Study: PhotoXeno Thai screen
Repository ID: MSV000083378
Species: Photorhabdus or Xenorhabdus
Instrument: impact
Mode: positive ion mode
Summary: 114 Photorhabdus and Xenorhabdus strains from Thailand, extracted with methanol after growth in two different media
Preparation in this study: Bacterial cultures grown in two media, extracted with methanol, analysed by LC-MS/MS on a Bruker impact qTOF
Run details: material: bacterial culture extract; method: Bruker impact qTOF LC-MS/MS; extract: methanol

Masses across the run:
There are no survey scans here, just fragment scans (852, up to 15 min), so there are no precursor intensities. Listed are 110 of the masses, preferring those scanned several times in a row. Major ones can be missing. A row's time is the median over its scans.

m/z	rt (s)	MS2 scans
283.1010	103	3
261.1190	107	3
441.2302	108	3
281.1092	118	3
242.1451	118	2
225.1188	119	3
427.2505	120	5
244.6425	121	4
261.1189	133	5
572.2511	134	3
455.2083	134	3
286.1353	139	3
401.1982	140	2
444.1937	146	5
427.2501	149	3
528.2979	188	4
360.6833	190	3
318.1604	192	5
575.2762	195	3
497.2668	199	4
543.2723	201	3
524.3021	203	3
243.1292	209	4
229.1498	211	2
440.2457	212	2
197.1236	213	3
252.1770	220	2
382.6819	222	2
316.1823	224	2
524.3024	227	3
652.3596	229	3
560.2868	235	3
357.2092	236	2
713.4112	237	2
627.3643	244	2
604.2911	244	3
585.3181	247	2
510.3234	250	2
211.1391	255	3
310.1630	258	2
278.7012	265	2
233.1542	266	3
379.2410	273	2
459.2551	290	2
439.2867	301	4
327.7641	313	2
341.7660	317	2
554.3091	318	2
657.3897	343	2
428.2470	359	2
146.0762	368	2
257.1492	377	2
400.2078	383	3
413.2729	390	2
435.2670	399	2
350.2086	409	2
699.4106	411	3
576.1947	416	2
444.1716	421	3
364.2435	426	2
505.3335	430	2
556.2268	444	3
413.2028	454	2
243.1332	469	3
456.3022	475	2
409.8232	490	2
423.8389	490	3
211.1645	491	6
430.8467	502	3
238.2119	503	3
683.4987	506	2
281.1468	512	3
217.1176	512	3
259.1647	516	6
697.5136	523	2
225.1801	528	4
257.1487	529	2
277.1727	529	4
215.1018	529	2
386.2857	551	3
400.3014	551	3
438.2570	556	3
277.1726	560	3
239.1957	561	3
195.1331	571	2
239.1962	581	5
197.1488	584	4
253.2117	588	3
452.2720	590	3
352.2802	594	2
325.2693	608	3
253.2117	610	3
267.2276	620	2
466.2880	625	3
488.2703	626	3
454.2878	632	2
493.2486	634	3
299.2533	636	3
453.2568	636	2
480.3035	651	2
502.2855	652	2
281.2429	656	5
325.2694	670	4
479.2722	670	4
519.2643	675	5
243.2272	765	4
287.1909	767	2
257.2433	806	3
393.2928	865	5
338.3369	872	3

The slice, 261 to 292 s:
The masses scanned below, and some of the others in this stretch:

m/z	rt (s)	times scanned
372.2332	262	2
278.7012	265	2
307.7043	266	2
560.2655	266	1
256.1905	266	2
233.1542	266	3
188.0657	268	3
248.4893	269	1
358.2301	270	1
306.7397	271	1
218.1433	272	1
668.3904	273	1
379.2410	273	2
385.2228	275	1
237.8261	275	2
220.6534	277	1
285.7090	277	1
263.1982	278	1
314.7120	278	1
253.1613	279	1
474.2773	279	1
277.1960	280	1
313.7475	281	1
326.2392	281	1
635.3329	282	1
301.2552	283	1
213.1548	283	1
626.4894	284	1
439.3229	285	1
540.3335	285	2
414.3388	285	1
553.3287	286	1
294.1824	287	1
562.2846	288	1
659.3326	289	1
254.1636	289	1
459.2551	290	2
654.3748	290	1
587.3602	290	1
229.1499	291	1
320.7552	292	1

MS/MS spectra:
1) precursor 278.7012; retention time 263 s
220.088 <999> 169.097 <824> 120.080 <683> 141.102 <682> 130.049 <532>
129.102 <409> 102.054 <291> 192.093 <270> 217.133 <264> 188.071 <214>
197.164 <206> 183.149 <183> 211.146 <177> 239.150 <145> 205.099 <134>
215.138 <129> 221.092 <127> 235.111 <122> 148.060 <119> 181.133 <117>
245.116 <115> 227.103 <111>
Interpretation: Formula: undetermined. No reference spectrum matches.

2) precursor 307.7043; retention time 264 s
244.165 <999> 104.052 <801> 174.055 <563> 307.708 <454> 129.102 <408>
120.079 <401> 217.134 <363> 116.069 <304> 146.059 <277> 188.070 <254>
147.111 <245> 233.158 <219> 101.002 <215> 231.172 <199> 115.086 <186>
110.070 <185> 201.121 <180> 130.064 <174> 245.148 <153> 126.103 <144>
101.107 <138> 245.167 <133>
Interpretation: Small ions: 101.107 C5H13N2+. Formula: undetermined. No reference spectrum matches.

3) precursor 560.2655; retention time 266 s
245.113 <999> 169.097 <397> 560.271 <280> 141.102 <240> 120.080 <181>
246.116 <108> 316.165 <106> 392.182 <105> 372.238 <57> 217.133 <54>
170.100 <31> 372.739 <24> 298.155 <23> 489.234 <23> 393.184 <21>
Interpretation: [M+H]+ of C27H37N5O8; probably CC(N)C(=O)N1CCCC1C(=O)NC(Cc1ccccc1)C(=O)N1CCCC1C(=O)NC(CCC(=O)O)C(=O)O or a near isomer. Likely class: Polypeptides.
Fragment ions:
120.080 C8H10N+
141.102 C7H13N2O+
169.097 C8H13N2O2+
217.133 C13H17N2O+
560.271 precursor

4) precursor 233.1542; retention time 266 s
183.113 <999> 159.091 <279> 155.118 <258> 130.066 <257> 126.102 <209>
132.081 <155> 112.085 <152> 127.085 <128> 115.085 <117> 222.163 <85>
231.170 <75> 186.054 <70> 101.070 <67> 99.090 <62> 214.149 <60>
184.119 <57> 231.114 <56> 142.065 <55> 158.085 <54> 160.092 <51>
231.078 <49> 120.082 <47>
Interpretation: Small ions: 99.090 C5H11N2+. Formula: undetermined. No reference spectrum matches.

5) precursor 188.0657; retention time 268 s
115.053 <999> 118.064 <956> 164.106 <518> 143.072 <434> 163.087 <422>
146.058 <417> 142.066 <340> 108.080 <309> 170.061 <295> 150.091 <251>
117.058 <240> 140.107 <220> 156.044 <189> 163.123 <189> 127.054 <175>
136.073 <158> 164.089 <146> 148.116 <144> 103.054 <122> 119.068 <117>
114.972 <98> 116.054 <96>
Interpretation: Tentative composition C9H11NNaO2+. This ion alone may not settle the call. Much of the strong signal is not assigned to this ion.

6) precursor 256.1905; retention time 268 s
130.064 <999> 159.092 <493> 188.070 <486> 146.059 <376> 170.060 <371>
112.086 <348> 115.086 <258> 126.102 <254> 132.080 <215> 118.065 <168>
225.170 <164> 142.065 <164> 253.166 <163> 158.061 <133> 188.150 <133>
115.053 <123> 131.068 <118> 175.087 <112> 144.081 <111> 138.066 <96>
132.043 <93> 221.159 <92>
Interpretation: Formula: undetermined. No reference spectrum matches.

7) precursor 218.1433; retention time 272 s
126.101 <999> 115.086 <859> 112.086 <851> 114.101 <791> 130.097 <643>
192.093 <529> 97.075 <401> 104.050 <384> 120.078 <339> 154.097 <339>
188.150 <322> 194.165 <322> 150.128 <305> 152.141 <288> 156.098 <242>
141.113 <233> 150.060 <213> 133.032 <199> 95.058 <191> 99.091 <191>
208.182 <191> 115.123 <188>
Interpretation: Small ions: 150.128 C10H16N+, 115.123 C6H15N2+, 99.091 C5H11N2+. Formula: undetermined. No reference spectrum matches.

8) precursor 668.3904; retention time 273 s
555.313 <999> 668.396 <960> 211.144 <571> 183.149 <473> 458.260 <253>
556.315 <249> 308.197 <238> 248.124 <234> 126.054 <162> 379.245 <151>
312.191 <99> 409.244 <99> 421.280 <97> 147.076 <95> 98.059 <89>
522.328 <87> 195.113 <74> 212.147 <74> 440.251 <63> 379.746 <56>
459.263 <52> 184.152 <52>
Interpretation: Tentatively CCC(C)C(N)C(=O)N1CCCC1C(=O)N1CCCC1C(=O)NC(CC(C)C)C(=O)NC(C(=O)NC(CCC(N)=O)C(=O)O)C(C)O or a related isomer (C31H53N7O9, [M+H]+).
Fragment ions:
98.059 C5H8NO+
126.054 C6H8NO2+
147.076 C5H11N2O3+
183.149 C10H19N2O+
195.113 C10H15N2O2+
211.144 C11H19N2O2+
440.251 C20H34N5O6+
522.328 C26H44N5O6+
668.396 precursor
Structure candidates for C31H53N7O9 [M+H]+, most likely first:
CCC(C)C(N)C(=O)N1CCCC1C(=O)N1CCCC1C(=O)NC(CC(C)C)C(=O)NC(C(=O)NC(CCC(N)=O)C(=O)O)C(C)O: 37%
CCC(C)C(N)C(=O)N1CCCC1C(=O)N1CCCC1C(=O)NC(C(=O)NC(C(=O)NC(CCC(N)=O)C(=O)O)C(C)O)C(C)CC (in silico): 3%
not listed: 60%

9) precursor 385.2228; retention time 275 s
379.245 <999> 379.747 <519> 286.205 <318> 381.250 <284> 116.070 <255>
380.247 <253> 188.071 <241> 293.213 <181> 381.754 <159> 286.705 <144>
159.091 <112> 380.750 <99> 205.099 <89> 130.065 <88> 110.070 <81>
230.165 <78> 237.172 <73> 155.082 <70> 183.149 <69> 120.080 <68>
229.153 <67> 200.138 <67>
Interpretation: Small ions: 116.070 C5H10NO2+. Formula: undetermined. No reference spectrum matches.

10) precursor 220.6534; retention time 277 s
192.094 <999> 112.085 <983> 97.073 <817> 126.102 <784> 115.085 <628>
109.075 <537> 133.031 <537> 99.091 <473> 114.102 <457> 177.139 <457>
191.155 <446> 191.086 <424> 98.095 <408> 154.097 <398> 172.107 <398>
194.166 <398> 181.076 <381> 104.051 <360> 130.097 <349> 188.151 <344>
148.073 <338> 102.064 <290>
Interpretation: Formula: undetermined. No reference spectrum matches.

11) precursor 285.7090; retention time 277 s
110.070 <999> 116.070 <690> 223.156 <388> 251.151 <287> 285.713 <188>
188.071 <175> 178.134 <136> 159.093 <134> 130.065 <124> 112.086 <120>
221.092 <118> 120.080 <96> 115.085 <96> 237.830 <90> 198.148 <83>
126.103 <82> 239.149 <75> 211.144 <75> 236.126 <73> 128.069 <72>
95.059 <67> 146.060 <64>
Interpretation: Formula: undetermined. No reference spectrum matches.

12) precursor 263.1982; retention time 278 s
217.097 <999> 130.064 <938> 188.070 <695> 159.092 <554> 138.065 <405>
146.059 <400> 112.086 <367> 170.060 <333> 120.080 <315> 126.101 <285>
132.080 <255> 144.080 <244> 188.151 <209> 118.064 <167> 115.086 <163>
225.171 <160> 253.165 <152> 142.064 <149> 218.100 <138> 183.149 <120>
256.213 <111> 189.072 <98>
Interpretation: Small ions: 115.086 C5H11N2O+. Formula: undetermined. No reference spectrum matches.

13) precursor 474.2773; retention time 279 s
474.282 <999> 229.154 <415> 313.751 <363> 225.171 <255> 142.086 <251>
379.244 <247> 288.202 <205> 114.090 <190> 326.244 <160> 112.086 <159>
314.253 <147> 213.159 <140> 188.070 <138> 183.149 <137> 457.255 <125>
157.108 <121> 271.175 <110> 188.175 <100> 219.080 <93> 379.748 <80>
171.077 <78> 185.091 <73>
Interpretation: Formula: undetermined. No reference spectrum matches.

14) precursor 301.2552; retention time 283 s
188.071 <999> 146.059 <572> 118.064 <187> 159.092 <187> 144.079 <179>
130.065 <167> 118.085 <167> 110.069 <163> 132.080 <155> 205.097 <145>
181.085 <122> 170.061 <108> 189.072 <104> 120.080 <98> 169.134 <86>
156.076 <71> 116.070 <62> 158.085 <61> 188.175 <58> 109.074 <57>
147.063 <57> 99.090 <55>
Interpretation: Small ions: 118.085 C5H12NO2+, 99.090 C5H11N2+. Formula: undetermined. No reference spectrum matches.

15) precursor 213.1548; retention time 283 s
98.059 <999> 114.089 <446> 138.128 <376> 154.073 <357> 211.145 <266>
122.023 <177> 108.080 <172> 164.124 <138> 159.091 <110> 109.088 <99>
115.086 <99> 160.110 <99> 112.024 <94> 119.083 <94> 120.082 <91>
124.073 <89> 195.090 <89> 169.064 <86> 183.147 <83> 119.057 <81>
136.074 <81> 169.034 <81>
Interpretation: Small ions: 138.128 C9H16N+. Formula: undetermined. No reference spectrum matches.

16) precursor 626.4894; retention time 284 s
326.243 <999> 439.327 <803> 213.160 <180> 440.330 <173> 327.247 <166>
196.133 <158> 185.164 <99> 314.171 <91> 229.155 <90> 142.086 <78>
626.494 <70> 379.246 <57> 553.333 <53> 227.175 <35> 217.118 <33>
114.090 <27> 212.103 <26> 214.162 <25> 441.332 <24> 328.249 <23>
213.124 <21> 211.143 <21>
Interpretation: Ion C32H64N7O5+, likely [M+H]+ of C32H63N7O5; structure open.
Fragment ions:
142.086 C7H12NO2+
185.164 C10H21N2O+
196.133 C11H18NO2+
213.160 C11H21N2O2+
379.246 C22H35O5+
439.327 C23H43N4O4+
626.494 precursor

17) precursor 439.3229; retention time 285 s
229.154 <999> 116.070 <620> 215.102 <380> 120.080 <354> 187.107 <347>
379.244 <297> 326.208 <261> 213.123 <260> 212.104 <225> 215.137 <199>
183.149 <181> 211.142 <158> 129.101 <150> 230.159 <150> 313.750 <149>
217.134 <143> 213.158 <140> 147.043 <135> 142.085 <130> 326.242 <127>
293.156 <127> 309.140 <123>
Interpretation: Small ions: 116.070 C5H10NO2+. Formula: undetermined. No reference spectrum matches.

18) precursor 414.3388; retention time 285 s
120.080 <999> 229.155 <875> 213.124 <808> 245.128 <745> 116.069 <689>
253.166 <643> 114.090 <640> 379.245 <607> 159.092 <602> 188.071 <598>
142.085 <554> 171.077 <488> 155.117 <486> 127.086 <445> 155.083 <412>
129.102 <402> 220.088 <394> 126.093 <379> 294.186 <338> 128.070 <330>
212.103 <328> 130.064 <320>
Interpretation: Small ions: 126.093 C7H12NO+, 116.069 C5H10NO2+. Candidate ion formulas, none certain: C27H44NO2+ 0.12. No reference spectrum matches.

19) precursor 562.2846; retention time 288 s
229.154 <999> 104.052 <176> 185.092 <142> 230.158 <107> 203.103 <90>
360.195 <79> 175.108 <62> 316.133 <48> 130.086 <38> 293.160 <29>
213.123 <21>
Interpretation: Ion C24H44N5O8S+, likely [M+H]+ of C24H43N5O8S; structure open.
Fragment ions:
104.052 C4H10NS+
175.108 C7H15N2O3+
185.092 C8H13N2O3+
203.103 C8H15N2O4+
229.154 C11H21N2O3+
316.133 C13H22N3O4S+

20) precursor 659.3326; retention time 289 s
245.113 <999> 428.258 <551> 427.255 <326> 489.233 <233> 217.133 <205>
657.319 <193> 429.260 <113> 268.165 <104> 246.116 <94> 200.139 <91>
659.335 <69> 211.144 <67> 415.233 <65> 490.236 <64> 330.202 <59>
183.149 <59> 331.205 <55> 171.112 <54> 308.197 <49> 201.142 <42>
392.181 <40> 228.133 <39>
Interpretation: Ion formula C30H48N6NaO9+; adduct and structure open. This ion alone may not settle the call.
Fragment ions:
183.149 C10H19N2O+
217.133 C13H17N2O+
659.335 precursor

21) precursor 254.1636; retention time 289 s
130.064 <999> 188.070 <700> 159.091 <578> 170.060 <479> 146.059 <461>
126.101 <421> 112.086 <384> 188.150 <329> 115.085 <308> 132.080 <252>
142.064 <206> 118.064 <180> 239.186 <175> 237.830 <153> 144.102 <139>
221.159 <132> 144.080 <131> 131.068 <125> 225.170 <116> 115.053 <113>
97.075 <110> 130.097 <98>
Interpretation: Formula: undetermined. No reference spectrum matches.

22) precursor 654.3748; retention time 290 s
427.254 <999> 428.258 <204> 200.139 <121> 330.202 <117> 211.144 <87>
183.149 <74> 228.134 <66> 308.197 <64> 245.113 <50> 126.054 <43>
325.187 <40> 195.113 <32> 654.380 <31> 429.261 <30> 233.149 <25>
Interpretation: Tentatively CCC(C)C(NC(=O)C(N)CC(N)=O)C(=O)N1CCCC1C(=O)N1CCCC1C(=O)NC(CC(C)C)C(=O)NC(C(=O)O)C(C)O or a related isomer (C30H51N7O9, [M+H]+). Likely class: Polypeptides.
Fragment ions:
126.054 C6H8NO2+
183.149 C10H19N2O+
200.139 C9H18N3O2+
211.144 C11H19N2O2+
228.134 C10H18N3O3+
654.380 precursor
Structure candidates for C30H51N7O9 [M+H]+, most likely first:
CCC(C)C(NC(=O)C(N)CC(N)=O)C(=O)N1CCCC1C(=O)N1CCCC1C(=O)NC(CC(C)C)C(=O)NC(C(=O)O)C(C)O: 37%
CC(C)CC(NC(=O)C1CCCN1C(=O)C1CCCN1C(=O)C(CC(C)C)NC(=O)C(N)CC(N)=O)C(=O)NC(C(=O)O)C(C)O: 6%
not listed: 57%

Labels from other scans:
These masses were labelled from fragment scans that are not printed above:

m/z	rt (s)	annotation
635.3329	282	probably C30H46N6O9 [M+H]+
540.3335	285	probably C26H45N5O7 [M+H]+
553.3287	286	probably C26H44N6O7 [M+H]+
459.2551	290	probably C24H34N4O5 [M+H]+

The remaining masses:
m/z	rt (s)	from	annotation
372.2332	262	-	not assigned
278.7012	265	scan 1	not assigned
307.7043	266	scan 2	not assigned
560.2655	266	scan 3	likely CC(N)C(=O)N1CCCC1C(=O)NC(Cc1ccccc1)C(=O)N1CCCC1C(=O)NC(CCC(=O)O)C(=O)O or an isomer, C27H37N5O8 [M+H]+
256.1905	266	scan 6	not assigned
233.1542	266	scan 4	not assigned
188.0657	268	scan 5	tentatively C9H11NNaO2+ (the spectrum may be mixed)
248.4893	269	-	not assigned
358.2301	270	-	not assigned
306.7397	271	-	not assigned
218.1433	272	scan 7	not assigned
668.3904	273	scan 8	tentatively CCC(C)C(N)C(=O)N1CCCC1C(=O)N1CCCC1C(=O)NC(CC(C)C)C(=O)NC(C(=O)NC(CCC(N)=O)C(=O)O)C(C)O or an isomer, C31H53N7O9 [M+H]+
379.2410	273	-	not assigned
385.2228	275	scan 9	not assigned
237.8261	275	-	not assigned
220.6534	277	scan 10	not assigned
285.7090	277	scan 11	not assigned
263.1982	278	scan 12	not assigned
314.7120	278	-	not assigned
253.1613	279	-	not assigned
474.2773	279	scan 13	not assigned
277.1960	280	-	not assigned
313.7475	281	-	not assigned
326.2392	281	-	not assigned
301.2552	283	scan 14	not assigned
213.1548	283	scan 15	not assigned
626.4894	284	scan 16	probably C32H63N7O5 [M+H]+
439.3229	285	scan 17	not assigned
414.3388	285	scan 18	not assigned
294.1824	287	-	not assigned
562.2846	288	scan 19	probably C24H43N5O8S [M+H]+
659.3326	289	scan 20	probably C30H48N6NaO9+
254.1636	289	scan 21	not assigned
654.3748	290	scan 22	tentatively CCC(C)C(NC(=O)C(N)CC(N)=O)C(=O)N1CCCC1C(=O)N1CCCC1C(=O)NC(CC(C)C)C(=O)NC(C(=O)O)C(C)O or an isomer, C30H51N7O9 [M+H]+
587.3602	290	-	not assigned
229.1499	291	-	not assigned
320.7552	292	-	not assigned